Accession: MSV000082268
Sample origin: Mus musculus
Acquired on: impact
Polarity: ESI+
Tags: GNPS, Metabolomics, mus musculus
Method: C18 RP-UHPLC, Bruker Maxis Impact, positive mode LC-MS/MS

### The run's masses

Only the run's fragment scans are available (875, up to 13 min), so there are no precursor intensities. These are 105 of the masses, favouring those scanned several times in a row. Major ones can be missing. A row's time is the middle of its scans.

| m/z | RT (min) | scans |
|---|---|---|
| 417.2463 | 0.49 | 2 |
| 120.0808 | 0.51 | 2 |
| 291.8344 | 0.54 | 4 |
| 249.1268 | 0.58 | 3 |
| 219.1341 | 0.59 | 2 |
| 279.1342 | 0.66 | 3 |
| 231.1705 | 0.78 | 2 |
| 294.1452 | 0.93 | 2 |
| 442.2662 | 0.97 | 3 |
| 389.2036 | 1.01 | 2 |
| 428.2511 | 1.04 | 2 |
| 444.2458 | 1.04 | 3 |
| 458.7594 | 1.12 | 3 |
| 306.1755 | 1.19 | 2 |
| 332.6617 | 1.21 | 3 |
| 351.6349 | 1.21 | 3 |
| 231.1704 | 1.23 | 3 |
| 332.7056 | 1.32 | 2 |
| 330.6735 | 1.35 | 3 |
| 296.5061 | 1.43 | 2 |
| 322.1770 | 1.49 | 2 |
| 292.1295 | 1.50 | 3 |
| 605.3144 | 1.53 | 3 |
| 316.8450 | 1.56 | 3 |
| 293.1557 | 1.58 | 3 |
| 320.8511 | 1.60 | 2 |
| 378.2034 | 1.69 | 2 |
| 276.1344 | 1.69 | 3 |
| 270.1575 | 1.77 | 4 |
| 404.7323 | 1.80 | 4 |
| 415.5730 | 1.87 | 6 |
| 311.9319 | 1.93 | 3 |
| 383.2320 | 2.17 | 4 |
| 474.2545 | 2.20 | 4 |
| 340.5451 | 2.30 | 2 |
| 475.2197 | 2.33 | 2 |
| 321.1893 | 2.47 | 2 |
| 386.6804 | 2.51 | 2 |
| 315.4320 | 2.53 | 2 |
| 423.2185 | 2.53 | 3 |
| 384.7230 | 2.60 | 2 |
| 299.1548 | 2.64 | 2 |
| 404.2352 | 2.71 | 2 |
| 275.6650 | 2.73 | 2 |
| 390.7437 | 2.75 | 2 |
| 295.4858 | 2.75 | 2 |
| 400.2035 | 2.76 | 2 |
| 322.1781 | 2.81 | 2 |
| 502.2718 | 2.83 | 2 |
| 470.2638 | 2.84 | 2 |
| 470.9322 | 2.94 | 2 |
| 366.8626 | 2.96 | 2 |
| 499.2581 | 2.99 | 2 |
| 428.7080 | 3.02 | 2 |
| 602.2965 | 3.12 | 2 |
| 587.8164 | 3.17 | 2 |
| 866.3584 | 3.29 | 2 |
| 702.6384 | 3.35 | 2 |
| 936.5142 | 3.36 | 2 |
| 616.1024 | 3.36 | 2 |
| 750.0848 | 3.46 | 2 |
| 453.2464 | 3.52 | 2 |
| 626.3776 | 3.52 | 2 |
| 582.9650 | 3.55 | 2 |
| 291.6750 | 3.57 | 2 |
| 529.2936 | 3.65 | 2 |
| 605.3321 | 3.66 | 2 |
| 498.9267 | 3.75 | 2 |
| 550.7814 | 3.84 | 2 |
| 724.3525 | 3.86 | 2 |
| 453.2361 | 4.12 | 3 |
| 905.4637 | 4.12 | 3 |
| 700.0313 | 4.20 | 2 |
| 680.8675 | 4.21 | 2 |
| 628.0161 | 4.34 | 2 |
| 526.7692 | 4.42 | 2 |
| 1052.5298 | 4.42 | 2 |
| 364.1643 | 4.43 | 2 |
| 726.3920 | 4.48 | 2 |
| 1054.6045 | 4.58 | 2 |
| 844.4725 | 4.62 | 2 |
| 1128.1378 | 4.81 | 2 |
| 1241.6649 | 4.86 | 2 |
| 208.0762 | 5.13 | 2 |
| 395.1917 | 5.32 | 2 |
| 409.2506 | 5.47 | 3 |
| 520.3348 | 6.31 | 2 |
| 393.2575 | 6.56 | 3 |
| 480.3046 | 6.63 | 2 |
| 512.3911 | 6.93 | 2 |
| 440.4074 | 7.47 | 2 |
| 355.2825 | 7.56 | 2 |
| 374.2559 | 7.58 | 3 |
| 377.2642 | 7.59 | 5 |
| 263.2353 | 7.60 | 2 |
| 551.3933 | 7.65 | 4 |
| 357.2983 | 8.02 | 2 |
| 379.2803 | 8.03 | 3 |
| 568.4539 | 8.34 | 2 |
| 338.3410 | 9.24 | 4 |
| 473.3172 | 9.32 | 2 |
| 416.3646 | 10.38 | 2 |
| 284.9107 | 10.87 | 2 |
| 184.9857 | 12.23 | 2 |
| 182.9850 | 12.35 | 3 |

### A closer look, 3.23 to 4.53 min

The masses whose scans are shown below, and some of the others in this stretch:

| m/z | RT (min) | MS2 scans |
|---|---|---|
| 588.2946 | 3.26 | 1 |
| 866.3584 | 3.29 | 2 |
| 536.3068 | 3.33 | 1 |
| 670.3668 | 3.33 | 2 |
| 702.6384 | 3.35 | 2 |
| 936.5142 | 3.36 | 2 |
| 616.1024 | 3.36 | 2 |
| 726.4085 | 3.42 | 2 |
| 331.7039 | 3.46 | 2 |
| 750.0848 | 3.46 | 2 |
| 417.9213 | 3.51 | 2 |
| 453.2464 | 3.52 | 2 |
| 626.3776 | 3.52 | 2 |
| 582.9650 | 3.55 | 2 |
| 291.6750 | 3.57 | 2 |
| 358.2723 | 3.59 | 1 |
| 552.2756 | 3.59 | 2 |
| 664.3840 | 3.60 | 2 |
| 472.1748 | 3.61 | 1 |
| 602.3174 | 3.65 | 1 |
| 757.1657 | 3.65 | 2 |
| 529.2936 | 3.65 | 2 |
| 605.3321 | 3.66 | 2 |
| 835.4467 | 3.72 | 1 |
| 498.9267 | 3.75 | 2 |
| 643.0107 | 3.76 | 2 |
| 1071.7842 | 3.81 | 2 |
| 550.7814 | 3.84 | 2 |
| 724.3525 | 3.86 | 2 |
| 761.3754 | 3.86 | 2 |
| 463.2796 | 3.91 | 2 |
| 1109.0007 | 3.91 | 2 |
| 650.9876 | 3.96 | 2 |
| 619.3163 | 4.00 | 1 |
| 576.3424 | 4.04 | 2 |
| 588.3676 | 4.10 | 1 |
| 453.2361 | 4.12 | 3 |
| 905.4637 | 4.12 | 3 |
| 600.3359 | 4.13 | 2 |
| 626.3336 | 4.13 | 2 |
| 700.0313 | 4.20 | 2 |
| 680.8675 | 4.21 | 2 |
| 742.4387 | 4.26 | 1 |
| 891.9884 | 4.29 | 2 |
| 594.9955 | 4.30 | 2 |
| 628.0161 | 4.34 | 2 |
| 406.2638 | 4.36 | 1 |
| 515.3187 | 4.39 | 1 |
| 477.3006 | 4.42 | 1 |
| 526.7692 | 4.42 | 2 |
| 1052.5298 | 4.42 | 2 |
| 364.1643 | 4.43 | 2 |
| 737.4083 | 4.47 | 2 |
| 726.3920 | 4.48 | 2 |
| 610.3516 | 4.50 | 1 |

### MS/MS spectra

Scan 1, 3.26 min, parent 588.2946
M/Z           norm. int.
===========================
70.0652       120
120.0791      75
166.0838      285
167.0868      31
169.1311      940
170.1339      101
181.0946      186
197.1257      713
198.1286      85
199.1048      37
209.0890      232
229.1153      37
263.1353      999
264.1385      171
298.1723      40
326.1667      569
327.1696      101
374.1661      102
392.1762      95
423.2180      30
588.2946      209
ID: Ion formula probably C29H42N5O8+. This scan alone may not settle the call. (p = 0.70).
Possible structures for C29H41N5O8 [M+H]+ (probability):
- 49% CC(C)C(NC(=O)C1CCCN1)C(=O)NC(CCC(=O)O)C(=O)N1CCCC1C(=O)NC(Cc1ccccc1)C(=O)O
- 51% not listed
Peak formulas, by exact mass:
- 588.2946 C29H42N5O8+ precursor
- 70.0652 C4H8N+

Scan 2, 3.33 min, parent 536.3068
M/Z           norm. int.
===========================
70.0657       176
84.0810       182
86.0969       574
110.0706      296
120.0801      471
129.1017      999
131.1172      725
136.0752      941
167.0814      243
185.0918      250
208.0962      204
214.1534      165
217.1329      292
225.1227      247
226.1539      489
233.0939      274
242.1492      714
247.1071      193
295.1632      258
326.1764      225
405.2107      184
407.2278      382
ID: Likely formula C26H41N5O7 ([M+H]+, ion C26H42N5O7+). (p = 0.85). Likely class: Polypeptides. This scan alone may not settle the call.
Peak formulas, by exact mass:
- 405.2107 C20H29N4O5+
- 326.1764 C20H24NO3+
- 247.1071 C13H15N2O3+
- 242.1492 C11H20N3O3+
- 226.1539 C11H20N3O2+
- 225.1227 C11H17N2O3+
- 217.1329 C13H17N2O+
- 214.1534 C10H20N3O2+
- 208.0962 C11H14NO3+
- 185.0918 C8H13N2O3+
- 167.0814 C8H11N2O2+
- 136.0752 C8H10NO+
- 131.1172 C6H15N2O+
- 110.0706 C5H8N3+
- 86.0969 C5H12N+
- 84.0810 C5H10N+
- 70.0657 C4H8N+

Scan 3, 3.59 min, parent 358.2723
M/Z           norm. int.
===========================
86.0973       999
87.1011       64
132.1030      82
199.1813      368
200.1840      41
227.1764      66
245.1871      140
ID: Likely formula C18H35N3O4 ([M+H]+, ion C18H36N3O4+). (p = 0.99).
Possible structures for C18H35N3O4 [M+H]+ (probability):
- 15% Leu-leu-leu, CC(C)CC(N)C(=O)NC(CC(C)C)C(=O)NC(CC(C)C)C(=O)O
- 4% Ile-Ile-Ile, CCC(C)C(N)C(=O)NC(C(=O)NC(C(=O)O)C(C)CC)C(C)CC
- 81% not listed
Peak formulas, by exact mass:
- 199.1813 C11H23N2O+
- 132.1030 C6H14NO2+
- 86.0973 C5H12N+

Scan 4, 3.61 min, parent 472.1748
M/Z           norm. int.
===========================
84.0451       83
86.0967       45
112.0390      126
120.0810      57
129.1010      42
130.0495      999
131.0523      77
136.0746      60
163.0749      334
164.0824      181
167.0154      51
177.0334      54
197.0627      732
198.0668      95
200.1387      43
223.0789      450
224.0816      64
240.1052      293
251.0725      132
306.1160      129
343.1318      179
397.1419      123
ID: Tentatively CC(C)(C)c1cc(O)c(SCC(NC(=O)CCC(N)C(=O)O)C(=O)NCC(=O)O)cc1O or a related isomer (C20H29N3O8S, [M+H]+). (p = 0.51). Likely class: Carboxylic acids and derivatives.
Possible structures for C20H29N3O8S [M+H]+ (probability):
- 12% CC(C)(C)c1cc(O)c(SCC(NC(=O)CCC(N)C(=O)O)C(=O)NCC(=O)O)cc1O
- 88% not listed
Peak formulas, by exact mass:
- 397.1419 C18H25N2O6S+
- 343.1318 C15H23N2O5S+
- 200.1387 C9H18N3O2+
- 167.0154 C8H7O2S+
- 164.0824 C8H10N3O+
- 163.0749 C10H11O2+
- 136.0746 C8H10NO+
- 130.0495 C5H8NO3+
- 112.0390 C5H6NO2+
- 86.0967 C5H12N+
- 84.0451 C4H6NO+

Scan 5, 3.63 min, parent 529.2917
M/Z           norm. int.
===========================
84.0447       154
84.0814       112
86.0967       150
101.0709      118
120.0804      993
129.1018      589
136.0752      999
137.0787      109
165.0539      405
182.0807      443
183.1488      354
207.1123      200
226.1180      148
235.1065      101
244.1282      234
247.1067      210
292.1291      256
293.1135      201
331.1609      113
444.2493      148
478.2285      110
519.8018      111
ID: Ion formula probably C26H45N2O7S+. The call may need more than this one scan. (p = 0.53).
Peak formulas, by exact mass:
- 247.1067 C13H15N2O3+
- 235.1065 C12H15N2O3+
- 207.1123 C11H15N2O2+
- 183.1488 C10H19N2O+
- 182.0807 C9H12NO3+
- 165.0539 C9H9O3+
- 136.0752 C8H10NO+
- 101.0709 C4H9N2O+
- 86.0967 C5H12N+
- 84.0814 C5H10N+
- 84.0447 C4H6NO+

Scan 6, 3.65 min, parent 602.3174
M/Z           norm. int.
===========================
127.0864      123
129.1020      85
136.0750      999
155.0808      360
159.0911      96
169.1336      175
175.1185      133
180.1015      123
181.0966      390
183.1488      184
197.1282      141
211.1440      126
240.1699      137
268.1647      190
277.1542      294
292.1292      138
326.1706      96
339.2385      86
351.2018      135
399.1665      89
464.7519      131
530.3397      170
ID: Likely formula C30H43N5O8 ([M+H]+, ion C30H44N5O8+). This scan alone may not settle the call. (p = 0.83).
Possible structures for C30H43N5O8 [M+H]+ (probability):
- 18% COC(=O)C(Cc1ccccc1)NC(=O)C1CCCN1C(=O)C(CCC(=O)O)NC(=O)C(NC(=O)C1CCCN1)C(C)C (in silico)
- 82% not listed
Peak formulas, by exact mass:
- 399.1665 C20H23N4O5+
- 277.1542 C15H21N2O3+
- 268.1647 C13H22N3O3+
- 240.1699 C12H22N3O2+
- 211.1440 C11H19N2O2+
- 197.1282 C10H17N2O2+
- 183.1488 C10H19N2O+
- 181.0966 C9H13N2O2+
- 180.1015 C10H14NO2+
- 175.1185 C6H15N4O2+
- 169.1336 C9H17N2O+
- 159.0911 C10H11N2+
- 155.0808 C7H11N2O2+
- 136.0750 C8H10NO+
- 127.0864 C6H11N2O+

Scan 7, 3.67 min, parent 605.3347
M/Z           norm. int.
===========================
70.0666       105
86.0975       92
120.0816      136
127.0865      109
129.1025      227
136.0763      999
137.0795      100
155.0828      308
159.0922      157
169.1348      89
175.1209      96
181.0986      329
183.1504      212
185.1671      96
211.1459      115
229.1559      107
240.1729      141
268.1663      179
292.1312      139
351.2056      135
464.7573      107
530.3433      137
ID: Ion formula probably C27H49N4O11+. The call may need more than this one scan. (p = 0.57).
Peak formulas, by exact mass:
- 530.3433 C26H48N3O8+
- 351.2056 C17H27N4O4+
- 240.1729 C17H22N+
- 183.1504 C10H19N2O+
- 175.1209 C11H15N2+
- 169.1348 C9H17N2O+
- 159.0922 C10H11N2+
- 155.0828 C7H11N2O2+
- 136.0763 C8H10NO+
- 127.0865 C6H11N2O+
- 86.0975 C5H12N+
- 70.0666 C4H8N+

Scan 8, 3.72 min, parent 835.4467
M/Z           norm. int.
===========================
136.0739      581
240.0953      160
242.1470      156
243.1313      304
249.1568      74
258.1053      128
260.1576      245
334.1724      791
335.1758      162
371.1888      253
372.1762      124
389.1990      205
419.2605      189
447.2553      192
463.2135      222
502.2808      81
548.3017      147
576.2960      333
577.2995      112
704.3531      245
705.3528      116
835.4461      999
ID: Likely formula C39H62N8O12 ([M+H]+, ion C39H63N8O12+). This scan alone may not settle the call. (p = 0.87).
Peak formulas, by exact mass:
- 835.4461 C39H63N8O12+ precursor
- 260.1576 C11H22N3O4+

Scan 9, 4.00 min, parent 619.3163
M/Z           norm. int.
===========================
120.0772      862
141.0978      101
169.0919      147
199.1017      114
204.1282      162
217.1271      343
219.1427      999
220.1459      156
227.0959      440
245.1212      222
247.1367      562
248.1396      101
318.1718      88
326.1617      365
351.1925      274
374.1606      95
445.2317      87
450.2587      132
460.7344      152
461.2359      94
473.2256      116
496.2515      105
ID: Ion formula probably C33H43N6O6+. (p = 0.69).
Peak formulas, by exact mass:
- 247.1367 C9H19N4O4+
- 227.0959 C5H15N4O6+
- 219.1427 C8H19N4O3+
- 217.1271 C8H17N4O3+
- 199.1017 C4H15N4O5+

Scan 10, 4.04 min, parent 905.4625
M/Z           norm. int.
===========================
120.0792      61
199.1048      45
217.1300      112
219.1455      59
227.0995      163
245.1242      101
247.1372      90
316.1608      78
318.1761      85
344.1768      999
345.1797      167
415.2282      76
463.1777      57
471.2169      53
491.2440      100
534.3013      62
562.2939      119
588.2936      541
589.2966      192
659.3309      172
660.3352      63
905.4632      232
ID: Tentatively CC(NC(=O)C(NC(=O)C(N)Cc1ccccc1)C(C)C)C(=O)N1CCCC1C(=O)NC(Cc1ccccc1)C(=O)N1CCCC1C(=O)NC(CCC(=O)O)C(=O)NC(C(=O)O)C(C)C or a related isomer (C46H64N8O11, [M+H]+). This scan alone may not settle the call. (p = 0.50).
Peak formulas, by exact mass:
- 905.4632 C46H65N8O11+ precursor
- 318.1761 C12H24N5O5+
- 247.1372 C9H19N4O4+
- 219.1455 C8H19N4O3+
- 217.1300 C8H17N4O3+

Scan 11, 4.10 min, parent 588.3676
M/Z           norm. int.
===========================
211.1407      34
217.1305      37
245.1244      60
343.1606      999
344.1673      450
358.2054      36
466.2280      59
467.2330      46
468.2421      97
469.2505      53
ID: Likely formula C31H49N5O6 ([M+H]+, ion C31H50N5O6+). This scan alone may not settle the call. (p = 0.71).
Peak formulas, by exact mass:
- 245.1244 C9H17N4O4+

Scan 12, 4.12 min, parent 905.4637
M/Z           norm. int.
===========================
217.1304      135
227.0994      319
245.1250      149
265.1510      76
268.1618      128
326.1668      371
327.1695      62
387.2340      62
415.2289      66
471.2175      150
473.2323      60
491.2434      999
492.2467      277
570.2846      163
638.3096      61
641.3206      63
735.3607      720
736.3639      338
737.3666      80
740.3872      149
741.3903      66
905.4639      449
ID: Tentatively CC(NC(=O)C(NC(=O)C(N)Cc1ccccc1)C(C)C)C(=O)N1CCCC1C(=O)NC(Cc1ccccc1)C(=O)N1CCCC1C(=O)NC(CCC(=O)O)C(=O)NC(C(=O)O)C(C)C or a related isomer (C46H64N8O11, [M+H]+). This scan alone may not settle the call. (p = 0.51)

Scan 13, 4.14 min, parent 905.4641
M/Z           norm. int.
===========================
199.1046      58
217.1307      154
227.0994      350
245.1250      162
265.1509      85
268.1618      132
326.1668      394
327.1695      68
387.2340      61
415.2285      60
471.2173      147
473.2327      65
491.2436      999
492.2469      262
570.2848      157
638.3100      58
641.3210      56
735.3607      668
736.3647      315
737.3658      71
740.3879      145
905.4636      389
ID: Likely formula C46H64N8O11 ([M+H]+, ion C46H65N8O11+). This scan alone may not settle the call. (p = 0.71).
Possible structures for C46H64N8O11 [M+H]+ (probability):
- 40% CC(NC(=O)C(NC(=O)C(N)Cc1ccccc1)C(C)C)C(=O)N1CCCC1C(=O)NC(Cc1ccccc1)C(=O)N1CCCC1C(=O)NC(CCC(=O)O)C(=O)NC(C(=O)O)C(C)C
- 60% not listed

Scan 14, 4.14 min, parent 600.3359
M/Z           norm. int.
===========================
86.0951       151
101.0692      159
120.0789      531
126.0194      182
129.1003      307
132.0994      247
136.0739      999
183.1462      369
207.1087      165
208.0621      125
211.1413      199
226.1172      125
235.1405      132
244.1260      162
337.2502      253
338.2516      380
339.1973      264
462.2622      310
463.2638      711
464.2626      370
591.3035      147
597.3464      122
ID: Ion formula probably C31H46N5O7+. This ion alone may not settle the call. (p = 0.65).
Peak formulas, by exact mass:
- 339.1973 C22H27O3+
- 235.1405 C8H19N4O4+
- 226.1172 C10H16N3O3+
- 207.1087 C6H15N4O4+
- 126.0194 C5H4NO3+
- 86.0951 C5H12N+

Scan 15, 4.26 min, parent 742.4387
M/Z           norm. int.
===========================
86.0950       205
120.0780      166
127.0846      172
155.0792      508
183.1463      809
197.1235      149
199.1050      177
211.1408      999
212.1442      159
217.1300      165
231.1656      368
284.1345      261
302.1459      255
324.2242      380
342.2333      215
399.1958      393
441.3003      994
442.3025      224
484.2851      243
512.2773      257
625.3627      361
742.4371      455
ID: Ion formula probably C38H60N7O8+. This scan alone may not settle the call. (p = 0.67).
Possible structures for C38H59N7O8 [M+H]+ (probability):
- 26% CCC(C)C(NC(=O)C(NC(=O)C1CCCN1C(=O)C(Cc1ccccc1)NC(=O)C1CCCN1C(=O)CN)C(C)CC)C(=O)NC(C(=O)O)C(C)C
- 8% CCC(C)C(NC(=O)C1CCCN1C(=O)C(Cc1ccccc1)NC(=O)C1CCCN1C(=O)CN)C(=O)NC(CC(C)C)C(=O)NC(C(=O)O)C(C)C
- 66% not listed
Peak formulas, by exact mass:
- 342.2333 C12H32N5O6+
- 217.1300 C8H17N4O3+
- 211.1408 C6H19N4O4+
- 197.1235 C5H17N4O4+
- 86.0950 C5H12N+

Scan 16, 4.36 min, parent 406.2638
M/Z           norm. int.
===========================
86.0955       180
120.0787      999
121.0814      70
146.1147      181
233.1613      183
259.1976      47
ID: Likely formula C22H35N3O4 ([M+H]+, ion C22H36N3O4+). (p = 0.84). Likely class: Polypeptides. This scan alone may not settle the call.
Peak formulas, by exact mass:
- 86.0955 C5H12N+

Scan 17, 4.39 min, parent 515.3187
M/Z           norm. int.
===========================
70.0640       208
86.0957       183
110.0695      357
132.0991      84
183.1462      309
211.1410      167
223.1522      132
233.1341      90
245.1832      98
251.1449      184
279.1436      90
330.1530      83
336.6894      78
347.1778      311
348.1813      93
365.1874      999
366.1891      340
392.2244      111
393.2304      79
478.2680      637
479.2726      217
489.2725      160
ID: Ion formula probably C23H43N6O7+. The call may need more than this one scan. (p = 0.55).
Peak formulas, by exact mass:
- 347.1778 C15H27N2O7+
- 330.1530 C15H24NO7+
- 245.1832 C12H25N2O3+
- 110.0695 C5H8N3+
- 86.0957 C5H12N+
- 70.0640 C4H8N+

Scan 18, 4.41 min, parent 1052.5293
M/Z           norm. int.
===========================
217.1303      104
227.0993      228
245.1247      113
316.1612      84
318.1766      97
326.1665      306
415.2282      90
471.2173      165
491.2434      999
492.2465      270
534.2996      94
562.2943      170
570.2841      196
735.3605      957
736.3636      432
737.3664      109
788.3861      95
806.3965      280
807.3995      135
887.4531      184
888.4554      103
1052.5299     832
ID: Tentatively CC(NC(=O)C(NC(=O)C(N)Cc1ccccc1)C(C)C)C(=O)N1CCCC1C(=O)NC(Cc1ccccc1)C(=O)N1CCCC1C(=O)NC(CCC(=O)O)C(=O)NC(C(=O)NC(Cc1ccccc1)C(=O)O)C(C)C or a related isomer (C55H73N9O12, [M+H]+). This scan alone may not settle the call. (p = 0.51)

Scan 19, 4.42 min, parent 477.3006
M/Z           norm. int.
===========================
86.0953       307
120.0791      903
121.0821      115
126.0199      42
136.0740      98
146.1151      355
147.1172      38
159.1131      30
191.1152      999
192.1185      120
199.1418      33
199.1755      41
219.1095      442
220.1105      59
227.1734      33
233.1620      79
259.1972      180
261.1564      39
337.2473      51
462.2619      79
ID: Ion formula probably C25H41N4O5+. This scan alone may not settle the call. (p = 0.72).
Possible structures for C25H40N4O5 [M+H]+ (probability):
- 12% COC(=O)C(CC(C)C)NC(=O)C(CC(C)C)NC(=O)C(Cc1ccccc1)NC(=O)C(C)N (in silico)
- 88% not listed
Peak formulas, by exact mass:
- 126.0199 C5H4NO3+
- 86.0953 C5H12N+

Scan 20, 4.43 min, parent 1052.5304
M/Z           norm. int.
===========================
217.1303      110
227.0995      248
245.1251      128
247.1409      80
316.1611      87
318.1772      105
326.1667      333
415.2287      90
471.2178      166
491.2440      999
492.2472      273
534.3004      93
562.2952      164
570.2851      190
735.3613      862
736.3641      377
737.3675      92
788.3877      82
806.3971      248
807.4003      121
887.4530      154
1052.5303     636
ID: Tentatively CC(NC(=O)C(NC(=O)C(N)Cc1ccccc1)C(C)C)C(=O)N1CCCC1C(=O)NC(Cc1ccccc1)C(=O)N1CCCC1C(=O)NC(CCC(=O)O)C(=O)NC(C(=O)NC(Cc1ccccc1)C(=O)O)C(C)C or a related isomer (C55H73N9O12, [M+H]+). (p = 0.56) Likely class: Carboxylic acids and derivatives. This scan alone may not settle the call.

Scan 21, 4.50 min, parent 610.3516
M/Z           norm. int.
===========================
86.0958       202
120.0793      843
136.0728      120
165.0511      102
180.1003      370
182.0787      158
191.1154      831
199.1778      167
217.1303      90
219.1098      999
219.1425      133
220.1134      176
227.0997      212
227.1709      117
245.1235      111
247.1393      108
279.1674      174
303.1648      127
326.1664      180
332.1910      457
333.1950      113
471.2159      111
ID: Likely formula C33H47N5O6 ([M+H]+, ion C33H48N5O6+). This scan alone may not settle the call. (p = 0.85).
Peak formulas, by exact mass:
- 332.1910 C13H26N5O5+
- 303.1648 C12H23N4O5+
- 247.1393 C9H19N4O4+
- 245.1235 C9H17N4O4+
- 219.1425 C8H19N4O3+
- 180.1003 C10H14NO2+
- 165.0511 C4H9N2O5+
- 86.0958 C5H12N+

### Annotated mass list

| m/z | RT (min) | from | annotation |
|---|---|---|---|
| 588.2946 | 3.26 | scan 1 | tentatively C29H42N5O8+ |
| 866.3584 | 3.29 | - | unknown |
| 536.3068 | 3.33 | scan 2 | probably C26H41N5O7 [M+H]+ |
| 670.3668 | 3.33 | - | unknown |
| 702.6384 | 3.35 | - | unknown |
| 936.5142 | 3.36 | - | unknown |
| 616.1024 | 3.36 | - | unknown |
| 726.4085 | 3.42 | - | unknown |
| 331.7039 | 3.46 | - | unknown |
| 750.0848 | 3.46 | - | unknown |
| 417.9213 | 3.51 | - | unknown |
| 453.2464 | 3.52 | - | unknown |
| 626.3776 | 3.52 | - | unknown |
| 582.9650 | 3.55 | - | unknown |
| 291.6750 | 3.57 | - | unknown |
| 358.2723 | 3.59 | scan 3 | probably C18H35N3O4 [M+H]+ |
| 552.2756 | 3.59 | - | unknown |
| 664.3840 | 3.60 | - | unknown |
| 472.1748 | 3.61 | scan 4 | tentatively CC(C)(C)c1cc(O)c(SCC(NC(=O)CCC(N)C(=O)O)C(=O)NCC(=O)O)cc1O or an isomer, C20H29N3O8S [M+H]+ |
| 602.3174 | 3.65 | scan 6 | probably C30H43N5O8 [M+H]+ |
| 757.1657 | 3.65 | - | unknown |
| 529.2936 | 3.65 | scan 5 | tentatively C26H45N2O7S+ |
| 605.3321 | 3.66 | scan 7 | tentatively C27H49N4O11+ |
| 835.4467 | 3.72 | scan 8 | probably C39H62N8O12 [M+H]+ |
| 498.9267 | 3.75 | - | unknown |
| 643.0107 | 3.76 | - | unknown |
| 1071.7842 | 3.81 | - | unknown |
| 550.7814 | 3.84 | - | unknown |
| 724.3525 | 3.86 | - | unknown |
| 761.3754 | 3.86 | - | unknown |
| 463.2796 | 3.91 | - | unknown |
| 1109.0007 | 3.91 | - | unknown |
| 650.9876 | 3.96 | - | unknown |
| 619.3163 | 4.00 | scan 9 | tentatively C33H43N6O6+ |
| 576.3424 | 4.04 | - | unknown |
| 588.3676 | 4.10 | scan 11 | probably C31H49N5O6 [M+H]+ |
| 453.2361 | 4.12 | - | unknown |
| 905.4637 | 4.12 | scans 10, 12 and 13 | tentatively CC(NC(=O)C(NC(=O)C(N)Cc1ccccc1)C(C)C)C(=O)N1CCCC1C(=O)NC(Cc1ccccc1)C(=O)N1CCCC1C(=O)NC(CCC(=O)O)C(=O)NC(C(=O)O)C(C)C or an isomer, C46H64N8O11 [M+H]+ |
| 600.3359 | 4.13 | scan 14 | tentatively C31H46N5O7+ |
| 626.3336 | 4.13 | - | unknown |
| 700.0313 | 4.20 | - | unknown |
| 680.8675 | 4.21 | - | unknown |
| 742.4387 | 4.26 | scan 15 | tentatively C38H60N7O8+ |
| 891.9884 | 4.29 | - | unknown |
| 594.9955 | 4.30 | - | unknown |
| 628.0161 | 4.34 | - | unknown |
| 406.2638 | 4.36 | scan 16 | probably C22H35N3O4 [M+H]+ |
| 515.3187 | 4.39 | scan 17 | tentatively C23H43N6O7+ |
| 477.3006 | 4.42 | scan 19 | tentatively C25H41N4O5+ |
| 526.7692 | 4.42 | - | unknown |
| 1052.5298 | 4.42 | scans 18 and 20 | tentatively CC(NC(=O)C(NC(=O)C(N)Cc1ccccc1)C(C)C)C(=O)N1CCCC1C(=O)NC(Cc1ccccc1)C(=O)N1CCCC1C(=O)NC(CCC(=O)O)C(=O)NC(C(=O)NC(Cc1ccccc1)C(=O)O)C(C)C or an isomer, C55H73N9O12 [M+H]+ |
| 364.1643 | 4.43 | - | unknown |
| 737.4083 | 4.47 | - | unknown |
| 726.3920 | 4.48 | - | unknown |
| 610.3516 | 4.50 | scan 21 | probably C33H47N5O6 [M+H]+ |